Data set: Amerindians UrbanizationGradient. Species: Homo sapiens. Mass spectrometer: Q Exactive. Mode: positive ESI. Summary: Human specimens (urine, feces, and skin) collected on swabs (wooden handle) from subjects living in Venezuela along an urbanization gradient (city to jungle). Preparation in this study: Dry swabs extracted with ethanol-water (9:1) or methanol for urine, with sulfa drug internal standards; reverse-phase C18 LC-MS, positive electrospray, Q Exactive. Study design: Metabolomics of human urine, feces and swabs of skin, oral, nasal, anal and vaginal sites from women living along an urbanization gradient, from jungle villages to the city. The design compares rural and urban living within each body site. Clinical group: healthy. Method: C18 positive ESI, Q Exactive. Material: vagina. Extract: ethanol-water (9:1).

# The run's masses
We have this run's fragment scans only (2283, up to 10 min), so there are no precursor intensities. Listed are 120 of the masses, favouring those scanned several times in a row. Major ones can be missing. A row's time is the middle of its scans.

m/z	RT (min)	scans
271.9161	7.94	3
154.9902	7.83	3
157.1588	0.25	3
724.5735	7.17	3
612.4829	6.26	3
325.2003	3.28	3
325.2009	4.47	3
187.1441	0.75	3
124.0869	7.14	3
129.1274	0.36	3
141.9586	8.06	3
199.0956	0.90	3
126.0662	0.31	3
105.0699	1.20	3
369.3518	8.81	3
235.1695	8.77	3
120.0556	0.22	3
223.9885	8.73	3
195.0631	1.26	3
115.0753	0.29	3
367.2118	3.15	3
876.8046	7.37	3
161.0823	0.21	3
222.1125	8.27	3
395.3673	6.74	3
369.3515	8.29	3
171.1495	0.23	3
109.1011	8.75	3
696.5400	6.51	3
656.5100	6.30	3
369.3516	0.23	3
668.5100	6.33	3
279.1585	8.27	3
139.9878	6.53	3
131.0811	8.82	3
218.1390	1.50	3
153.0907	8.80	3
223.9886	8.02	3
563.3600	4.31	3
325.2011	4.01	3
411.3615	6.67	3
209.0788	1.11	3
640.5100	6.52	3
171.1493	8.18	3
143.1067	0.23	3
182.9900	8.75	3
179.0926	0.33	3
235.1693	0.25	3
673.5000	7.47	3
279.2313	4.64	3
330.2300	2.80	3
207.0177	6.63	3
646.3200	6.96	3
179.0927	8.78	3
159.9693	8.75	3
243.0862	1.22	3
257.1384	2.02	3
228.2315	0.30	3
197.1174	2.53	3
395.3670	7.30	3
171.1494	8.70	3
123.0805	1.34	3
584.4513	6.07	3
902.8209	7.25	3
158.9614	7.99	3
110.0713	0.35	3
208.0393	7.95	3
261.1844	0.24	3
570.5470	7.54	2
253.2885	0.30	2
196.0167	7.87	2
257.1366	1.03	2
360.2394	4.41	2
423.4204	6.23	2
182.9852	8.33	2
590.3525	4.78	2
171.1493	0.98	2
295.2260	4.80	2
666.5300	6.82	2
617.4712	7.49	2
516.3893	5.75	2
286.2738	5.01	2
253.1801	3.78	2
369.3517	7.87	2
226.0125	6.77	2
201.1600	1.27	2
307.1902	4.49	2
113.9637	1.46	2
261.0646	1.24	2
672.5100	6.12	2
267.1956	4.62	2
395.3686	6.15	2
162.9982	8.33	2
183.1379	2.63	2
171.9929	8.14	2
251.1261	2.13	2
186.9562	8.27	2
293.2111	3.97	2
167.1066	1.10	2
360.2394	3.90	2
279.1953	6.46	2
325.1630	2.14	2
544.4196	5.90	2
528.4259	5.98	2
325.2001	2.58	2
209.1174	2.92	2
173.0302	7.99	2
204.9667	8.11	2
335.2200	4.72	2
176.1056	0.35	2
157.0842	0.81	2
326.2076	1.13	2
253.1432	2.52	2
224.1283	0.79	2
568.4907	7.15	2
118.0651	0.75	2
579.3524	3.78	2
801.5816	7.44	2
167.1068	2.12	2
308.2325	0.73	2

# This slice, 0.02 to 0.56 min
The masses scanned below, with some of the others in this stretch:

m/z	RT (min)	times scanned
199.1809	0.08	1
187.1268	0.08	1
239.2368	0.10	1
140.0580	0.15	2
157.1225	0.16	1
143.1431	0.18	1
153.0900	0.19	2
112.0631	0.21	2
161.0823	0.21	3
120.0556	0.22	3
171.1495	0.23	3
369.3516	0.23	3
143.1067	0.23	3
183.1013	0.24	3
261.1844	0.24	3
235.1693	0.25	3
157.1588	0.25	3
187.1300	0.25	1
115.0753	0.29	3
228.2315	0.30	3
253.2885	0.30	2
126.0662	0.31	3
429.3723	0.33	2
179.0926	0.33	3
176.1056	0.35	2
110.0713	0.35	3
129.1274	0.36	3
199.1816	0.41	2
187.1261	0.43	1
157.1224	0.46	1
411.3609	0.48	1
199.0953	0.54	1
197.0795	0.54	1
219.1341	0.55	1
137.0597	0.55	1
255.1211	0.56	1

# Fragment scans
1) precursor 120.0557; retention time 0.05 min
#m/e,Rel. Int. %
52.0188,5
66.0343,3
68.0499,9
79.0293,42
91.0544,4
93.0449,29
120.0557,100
The ion is C6H6N3+.
Peaks: 120.0557 = C6H6N3+ (precursor); 93.0449 = C5H5N2+; 79.0293 = C4H3N2+; 66.0343 = C4H4N+; 52.0188 = C3H2N+

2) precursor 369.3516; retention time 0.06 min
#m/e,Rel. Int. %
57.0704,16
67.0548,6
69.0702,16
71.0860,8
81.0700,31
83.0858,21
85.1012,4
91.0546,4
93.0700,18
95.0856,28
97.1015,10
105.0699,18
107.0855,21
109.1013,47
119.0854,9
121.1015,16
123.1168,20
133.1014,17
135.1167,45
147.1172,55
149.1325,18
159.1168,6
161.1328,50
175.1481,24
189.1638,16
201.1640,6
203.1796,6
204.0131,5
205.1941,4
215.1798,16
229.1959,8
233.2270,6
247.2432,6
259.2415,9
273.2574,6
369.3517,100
The ion is C27H45+. Class: Steroids and steroid derivatives.
Peaks: 369.3517 = C27H45+ (precursor); 273.2574 = C20H33+; 259.2415 = C19H31+; 247.2432 = C18H31+; 233.2270 = C17H29+; 229.1959 = C17H25+; 215.1798 = C16H23+; 203.1796 = C15H23+; 201.1640 = C15H21+; 189.1638 = C14H21+; 175.1481 = C13H19+; 161.1328 = C12H17+; 159.1168 = C12H15+; 149.1325 = C11H17+; 147.1172 = C11H15+; 135.1167 = C10H15+; 123.1168 = C9H15+; 119.0854 = C9H11+; 109.1013 = C8H13+; 107.0855 = C8H11+; 105.0699 = C8H9+; 97.1015 = C7H13+; 95.0856 = C7H11+; 93.0700 = C7H9+; 91.0546 = C7H7+; 85.1012 = C6H13+; 83.0858 = C6H11+; 81.0700 = C6H9+; 71.0860 = C5H11+; 69.0702 = C5H9+; 67.0548 = C5H7+; 57.0704 = C4H9+

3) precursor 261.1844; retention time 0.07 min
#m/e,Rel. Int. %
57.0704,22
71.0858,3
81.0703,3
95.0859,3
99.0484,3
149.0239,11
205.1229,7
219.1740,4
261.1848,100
The ion is C17H25O2+.
Chance of each structure for C17H24O2 [M+H]+: 0.08 1-(3,5-ditert-butyl-4-hydroxyphenyl)prop-2-en-1-one, C=CC(=O)c1cc(C(C)(C)C)c(O)c(C(C)(C)C)c1; 0.03 6,8-ditert-butyl-3,4-dihydrochromen-2-one, CC(C)(C)c1cc2c(c(C(C)(C)C)c1)OC(=O)CC2; 0.03 CC(=O)c1cc(C(C)(C)C)c(C=O)c(C(C)(C)C)c1 (in silico); 0.86 none of these
Peaks: 261.1848 = C17H25O2+ (precursor); 219.1740 = C15H23O+; 205.1229 = C13H17O2+; 95.0859 = C7H11+; 81.0703 = C6H9+; 71.0858 = C5H11+; 57.0704 = C4H9+

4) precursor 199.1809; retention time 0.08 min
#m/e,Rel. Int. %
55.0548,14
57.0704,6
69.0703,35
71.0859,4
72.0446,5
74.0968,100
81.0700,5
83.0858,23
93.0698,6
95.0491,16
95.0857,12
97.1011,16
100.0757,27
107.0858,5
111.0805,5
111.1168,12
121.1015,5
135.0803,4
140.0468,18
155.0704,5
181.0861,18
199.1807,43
C11H23N2O+; most likely C11H22N2O as [M+H]+. No structure assigned.
Chance of each structure for C11H22N2O [M+H]+: 0.32 3-cyclohexyl-1,1-diethylurea, CCN(CC)C(=O)NC1CCCCC1; 0.68 none of these
Peaks: 199.1807 = C11H23N2O+ (precursor); 111.1168 = C8H15+; 111.0805 = C7H11O+; 107.0858 = C8H11+; 100.0757 = C5H10NO+; 97.1011 = C7H13+; 95.0857 = C7H11+; 95.0491 = C6H7O+; 93.0698 = C7H9+; 83.0858 = C6H11+; 81.0700 = C6H9+; 74.0968 = C4H12N+; 72.0446 = C3H6NO+; 71.0859 = C5H11+; 69.0703 = C5H9+; 57.0704 = C4H9+; 55.0548 = C4H7+

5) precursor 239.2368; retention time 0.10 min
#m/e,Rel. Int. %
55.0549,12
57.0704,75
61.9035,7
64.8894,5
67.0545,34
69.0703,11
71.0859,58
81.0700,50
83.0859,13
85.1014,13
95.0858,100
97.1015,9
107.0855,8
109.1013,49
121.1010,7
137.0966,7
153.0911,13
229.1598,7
The ion is C16H31O+. Class: Fatty Acyls.
Peaks: 109.1013 = C8H13+; 107.0855 = C8H11+; 97.1015 = C7H13+; 95.0858 = C7H11+; 85.1014 = C6H13+; 83.0859 = C6H11+; 81.0700 = C6H9+; 71.0859 = C5H11+; 69.0703 = C5H9+; 67.0545 = C5H7+; 57.0704 = C4H9+; 55.0549 = C4H7+

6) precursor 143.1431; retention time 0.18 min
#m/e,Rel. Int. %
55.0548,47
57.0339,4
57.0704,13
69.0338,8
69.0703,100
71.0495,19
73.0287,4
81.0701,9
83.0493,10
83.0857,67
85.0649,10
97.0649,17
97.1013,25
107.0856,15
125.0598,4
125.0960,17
C9H19O+; most likely C9H18O as [M+H]+. No structure assigned.
Peaks: 97.1013 = C7H13+; 85.0649 = C5H9O+; 83.0857 = C6H11+; 81.0701 = C6H9+; 71.0495 = C4H7O+; 69.0703 = C5H9+; 57.0704 = C4H9+; 57.0339 = C3H5O+; 55.0548 = C4H7+

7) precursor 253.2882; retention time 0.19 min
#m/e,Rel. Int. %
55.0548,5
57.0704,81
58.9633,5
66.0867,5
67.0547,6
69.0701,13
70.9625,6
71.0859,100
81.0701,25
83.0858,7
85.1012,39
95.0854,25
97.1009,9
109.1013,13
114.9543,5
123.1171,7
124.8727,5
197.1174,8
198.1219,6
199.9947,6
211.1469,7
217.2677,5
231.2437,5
The ion is C18H37+.
Peaks: 97.1009 = C7H13+; 85.1012 = C6H13+; 83.0858 = C6H11+; 71.0859 = C5H11+; 69.0701 = C5H9+; 57.0704 = C4H9+; 55.0548 = C4H7+

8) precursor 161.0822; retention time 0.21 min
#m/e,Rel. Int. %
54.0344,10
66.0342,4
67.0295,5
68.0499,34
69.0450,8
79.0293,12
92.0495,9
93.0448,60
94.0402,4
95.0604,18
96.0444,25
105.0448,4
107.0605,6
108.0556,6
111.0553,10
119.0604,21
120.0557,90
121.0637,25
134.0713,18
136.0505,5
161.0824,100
The ion is C8H9N4+.
Peaks: 161.0824 = C8H9N4+ (precursor); 134.0713 = C7H8N3+; 121.0637 = C6H7N3+•; 120.0557 = C6H6N3+; 119.0604 = C7H7N2+; 108.0556 = C5H6N3+; 107.0605 = C6H7N2+; 105.0448 = C6H5N2+; 95.0604 = C5H7N2+; 94.0402 = C4H4N3+; 93.0448 = C5H5N2+; 92.0495 = C6H6N+; 79.0293 = C4H3N2+; 69.0450 = C3H5N2+; 68.0499 = C4H6N+; 67.0295 = C3H3N2+; 66.0342 = C4H4N+; 54.0344 = C3H4N+

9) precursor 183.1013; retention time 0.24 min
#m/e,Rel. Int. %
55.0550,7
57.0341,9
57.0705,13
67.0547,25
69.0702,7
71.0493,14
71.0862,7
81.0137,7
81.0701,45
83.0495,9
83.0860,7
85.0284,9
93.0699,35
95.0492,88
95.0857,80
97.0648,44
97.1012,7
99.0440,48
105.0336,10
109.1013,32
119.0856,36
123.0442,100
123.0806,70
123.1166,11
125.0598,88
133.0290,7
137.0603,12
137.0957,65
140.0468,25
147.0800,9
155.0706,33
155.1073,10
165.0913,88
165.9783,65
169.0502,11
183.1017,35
The ion is C10H15O3+.
Peaks: 183.1017 = C10H15O3+ (precursor); 165.0913 = C10H13O2+; 155.1073 = C9H15O2+; 155.0706 = C8H11O3+; 147.0800 = C10H11O+; 140.0468 = C7H8O3+•; 137.0957 = C9H13O+; 137.0603 = C8H9O2+; 125.0598 = C7H9O2+; 123.0442 = C7H7O2+; 119.0856 = C9H11+; 109.1013 = C8H13+; 105.0336 = C7H5O+; 99.0440 = C5H7O2+; 97.1012 = C7H13+; 97.0648 = C6H9O+; 95.0857 = C7H11+; 95.0492 = C6H7O+; 93.0699 = C7H9+; 85.0284 = C4H5O2+; 83.0860 = C6H11+; 83.0495 = C5H7O+; 81.0701 = C6H9+; 71.0862 = C5H11+; 71.0493 = C4H7O+; 69.0702 = C5H9+; 67.0547 = C5H7+; 57.0705 = C4H9+; 57.0341 = C3H5O+; 55.0550 = C4H7+

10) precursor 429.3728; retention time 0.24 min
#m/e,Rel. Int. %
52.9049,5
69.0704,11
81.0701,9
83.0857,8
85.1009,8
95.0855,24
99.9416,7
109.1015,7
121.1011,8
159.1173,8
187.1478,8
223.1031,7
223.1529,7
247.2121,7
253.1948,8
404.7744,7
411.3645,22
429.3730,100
The ion is C29H49O2+.
Peaks: 429.3730 = C29H49O2+ (precursor); 411.3645 = C29H47O+; 187.1478 = C14H19+; 159.1173 = C12H15+; 109.1015 = C8H13+; 95.0855 = C7H11+; 85.1009 = C6H13+; 83.0857 = C6H11+; 81.0701 = C6H9+; 69.0704 = C5H9+

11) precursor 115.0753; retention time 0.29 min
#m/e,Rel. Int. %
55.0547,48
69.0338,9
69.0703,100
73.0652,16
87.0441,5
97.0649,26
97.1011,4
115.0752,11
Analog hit: Mevalolactone | CC1(O)CCOC(=O)C1 | [M+H]+ | delta -15.9949 | -O. 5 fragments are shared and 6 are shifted. So [M+H]+ of C6H10O2. Suggests one oxygen fewer (a deoxy form).
Peaks: 115.0752 = C6H11O2+ (precursor); 97.0649 = C6H9O+; 87.0441 = C4H7O2+; 73.0652 = C4H9O+; 69.0703 = C5H9+; 69.0338 = C4H5O+; 55.0547 = C4H7+

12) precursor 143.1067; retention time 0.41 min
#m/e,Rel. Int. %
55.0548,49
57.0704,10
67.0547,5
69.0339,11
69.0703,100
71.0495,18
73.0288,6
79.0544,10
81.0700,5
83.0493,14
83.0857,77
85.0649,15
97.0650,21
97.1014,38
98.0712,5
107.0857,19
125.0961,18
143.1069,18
C8H15O2+; most likely C8H14O2 as [M+H]+. No structure assigned.
Chance of each structure for C8H14O2 [M+H]+: 0.10 CCCC1CCCC(=O)O1; 0.90 none of these
Peaks: 143.1069 = C8H15O2+ (precursor); 107.0857 = C8H11+; 97.1014 = C7H13+; 97.0650 = C6H9O+; 85.0649 = C5H9O+; 83.0857 = C6H11+; 83.0493 = C5H7O+; 81.0700 = C6H9+; 79.0544 = C6H7+; 73.0288 = C3H5O2+; 71.0495 = C4H7O+; 69.0703 = C5H9+; 69.0339 = C4H5O+; 67.0547 = C5H7+; 57.0704 = C4H9+; 55.0548 = C4H7+

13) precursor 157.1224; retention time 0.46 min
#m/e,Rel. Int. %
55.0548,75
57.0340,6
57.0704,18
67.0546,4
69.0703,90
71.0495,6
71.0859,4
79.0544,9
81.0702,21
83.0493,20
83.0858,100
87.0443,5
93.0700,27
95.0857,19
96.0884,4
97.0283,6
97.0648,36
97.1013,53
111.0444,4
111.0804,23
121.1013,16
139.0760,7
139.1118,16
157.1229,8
C9H17O2+; most likely C9H16O2 as [M+H]+. No structure assigned.
Chance of each structure for C9H16O2 [M+H]+: 0.07 Hept-trans-2-en-1-yl acetate, CCCCC=CCOC(C)=O; 0.06 hex-2-en-1-yl propanoate, CCCC=CCOC(=O)CC; 0.04 Delta-nonalactone, CCCCC1CCCC(=O)O1; 0.03 Allyl hexanoate, C=CCOC(=O)CCCCC; 0.80 none of these
Peaks: 157.1229 = C9H17O2+ (precursor); 139.1118 = C9H15O+; 111.0804 = C7H11O+; 97.1013 = C7H13+; 97.0648 = C6H9O+; 95.0857 = C7H11+; 93.0700 = C7H9+; 87.0443 = C4H7O2+; 83.0858 = C6H11+; 83.0493 = C5H7O+; 81.0702 = C6H9+; 79.0544 = C6H7+; 71.0859 = C5H11+; 71.0495 = C4H7O+; 69.0703 = C5H9+; 67.0546 = C5H7+; 57.0704 = C4H9+; 57.0340 = C3H5O+; 55.0548 = C4H7+

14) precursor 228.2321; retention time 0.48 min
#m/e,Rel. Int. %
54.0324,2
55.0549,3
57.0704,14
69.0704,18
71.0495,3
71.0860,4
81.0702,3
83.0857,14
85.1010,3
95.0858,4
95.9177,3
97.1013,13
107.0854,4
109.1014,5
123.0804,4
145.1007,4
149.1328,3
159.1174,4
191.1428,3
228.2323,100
The ion is C14H30NO+.
Peaks: 228.2323 = C14H30NO+ (precursor); 109.1014 = C8H13+; 107.0854 = C8H11+; 97.1013 = C7H13+; 95.0858 = C7H11+; 85.1010 = C6H13+; 83.0857 = C6H11+; 81.0702 = C6H9+; 71.0860 = C5H11+; 71.0495 = C4H7O+; 69.0704 = C5H9+; 57.0704 = C4H9+; 55.0549 = C4H7+

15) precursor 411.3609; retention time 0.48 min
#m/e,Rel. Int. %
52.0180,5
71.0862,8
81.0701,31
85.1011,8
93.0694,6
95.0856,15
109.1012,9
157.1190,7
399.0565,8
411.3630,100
The ion is C29H47O+. Class: Steroids and steroid derivatives.
Chance of each structure for C29H46O [M+H]+: 0.07 Stigmasta-3,5-dien-7-one, CCC(CCC(C)C1CCC2C3C(=O)C=C4C=CCCC4(C)C3CCC12C)C(C)C; 0.04 CCC(CCC(C)C1CCC2C3CC=C4CC(=O)C=CC4(C)C3CCC12C)C(C)C; 0.89 none of these
Peaks: 411.3630 = C29H47O+ (precursor); 109.1012 = C8H13+; 95.0856 = C7H11+; 93.0694 = C7H9+; 85.1011 = C6H13+; 81.0701 = C6H9+; 71.0862 = C5H11+

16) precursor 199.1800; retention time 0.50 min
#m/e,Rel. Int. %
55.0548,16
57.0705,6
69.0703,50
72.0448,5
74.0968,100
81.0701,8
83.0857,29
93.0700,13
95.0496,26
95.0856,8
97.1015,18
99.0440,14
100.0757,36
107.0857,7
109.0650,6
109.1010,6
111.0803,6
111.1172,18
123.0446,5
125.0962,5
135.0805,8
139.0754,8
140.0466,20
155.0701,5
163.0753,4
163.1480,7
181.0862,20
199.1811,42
C11H23N2O+; most likely C11H22N2O as [M+H]+. No structure assigned. Class: Organic carbonic acids and derivatives.
Chance of each structure for C11H22N2O [M+H]+: 0.32 3-cyclohexyl-1,1-diethylurea, CCN(CC)C(=O)NC1CCCCC1; 0.68 none of these
Peaks: 199.1811 = C11H23N2O+ (precursor); 111.1172 = C8H15+; 111.0803 = C7H11O+; 109.1010 = C8H13+; 109.0650 = C7H9O+; 107.0857 = C8H11+; 100.0757 = C5H10NO+; 97.1015 = C7H13+; 95.0856 = C7H11+; 95.0496 = C6H7O+; 93.0700 = C7H9+; 83.0857 = C6H11+; 81.0701 = C6H9+; 74.0968 = C4H12N+; 72.0448 = C3H6NO+; 69.0703 = C5H9+; 57.0705 = C4H9+; 55.0548 = C4H7+

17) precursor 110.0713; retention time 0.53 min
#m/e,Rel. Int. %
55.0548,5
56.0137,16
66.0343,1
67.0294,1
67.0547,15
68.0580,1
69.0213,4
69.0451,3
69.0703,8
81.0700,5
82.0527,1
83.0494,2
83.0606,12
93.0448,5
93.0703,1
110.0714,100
C5H8N3+; most likely C5H7N3 as [M+H]+. No structure assigned.

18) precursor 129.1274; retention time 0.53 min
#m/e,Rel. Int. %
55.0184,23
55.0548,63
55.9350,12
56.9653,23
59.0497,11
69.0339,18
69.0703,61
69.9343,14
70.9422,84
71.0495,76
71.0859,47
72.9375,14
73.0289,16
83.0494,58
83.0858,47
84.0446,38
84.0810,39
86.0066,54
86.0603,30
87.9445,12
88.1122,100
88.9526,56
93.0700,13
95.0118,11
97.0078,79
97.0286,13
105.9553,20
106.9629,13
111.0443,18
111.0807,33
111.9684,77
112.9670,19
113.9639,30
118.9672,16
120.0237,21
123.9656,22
Losses from the precursor: C2H6O to 83.0858. Small ions: 88.1122 C5H14N+, 84.0810 C5H10N+, 83.0858 C6H11+, 71.0859 C5H11+, 71.0495 C4H7O+, 69.0703 C5H9+, 59.0497 C3H7O+, 55.0548 C4H7+. Possible markers: 84.0810 (lysine or pipecolate immonium). No confident formula. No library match.

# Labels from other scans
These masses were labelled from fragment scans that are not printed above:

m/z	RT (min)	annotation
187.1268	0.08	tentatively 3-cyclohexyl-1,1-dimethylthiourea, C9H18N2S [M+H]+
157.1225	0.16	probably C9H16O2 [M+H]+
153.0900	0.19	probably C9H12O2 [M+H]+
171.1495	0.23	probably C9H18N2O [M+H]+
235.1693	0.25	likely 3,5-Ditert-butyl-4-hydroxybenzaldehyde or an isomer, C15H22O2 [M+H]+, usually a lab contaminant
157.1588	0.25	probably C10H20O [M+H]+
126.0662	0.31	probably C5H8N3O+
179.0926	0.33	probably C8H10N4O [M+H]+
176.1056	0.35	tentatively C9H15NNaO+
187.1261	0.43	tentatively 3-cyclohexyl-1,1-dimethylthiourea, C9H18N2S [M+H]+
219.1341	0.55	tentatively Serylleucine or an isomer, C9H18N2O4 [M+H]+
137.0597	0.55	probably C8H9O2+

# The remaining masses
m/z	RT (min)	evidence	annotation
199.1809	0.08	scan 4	probably C11H22N2O [M+H]+
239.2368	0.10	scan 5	C16H31O+
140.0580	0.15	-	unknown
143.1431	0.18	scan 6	probably C9H18O [M+H]+
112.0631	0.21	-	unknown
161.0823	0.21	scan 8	C8H9N4+
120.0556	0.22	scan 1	C6H6N3+
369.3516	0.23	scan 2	C27H45+
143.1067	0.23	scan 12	probably C8H14O2 [M+H]+
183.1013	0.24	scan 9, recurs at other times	C10H15O3+ (perhaps background, or a peak's tail)
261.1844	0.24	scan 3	C17H25O2+
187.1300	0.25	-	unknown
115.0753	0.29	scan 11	probably C6H10O2 [M+H]+
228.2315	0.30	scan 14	C14H30NO+
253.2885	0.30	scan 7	C18H37+
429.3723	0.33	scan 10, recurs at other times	C29H49O2+ (perhaps background, or a peak's tail)
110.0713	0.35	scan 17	probably C5H7N3 [M+H]+
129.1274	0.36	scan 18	unknown
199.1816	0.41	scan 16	probably C11H22N2O [M+H]+
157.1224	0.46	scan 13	probably C9H16O2 [M+H]+
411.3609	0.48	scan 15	C29H47O+
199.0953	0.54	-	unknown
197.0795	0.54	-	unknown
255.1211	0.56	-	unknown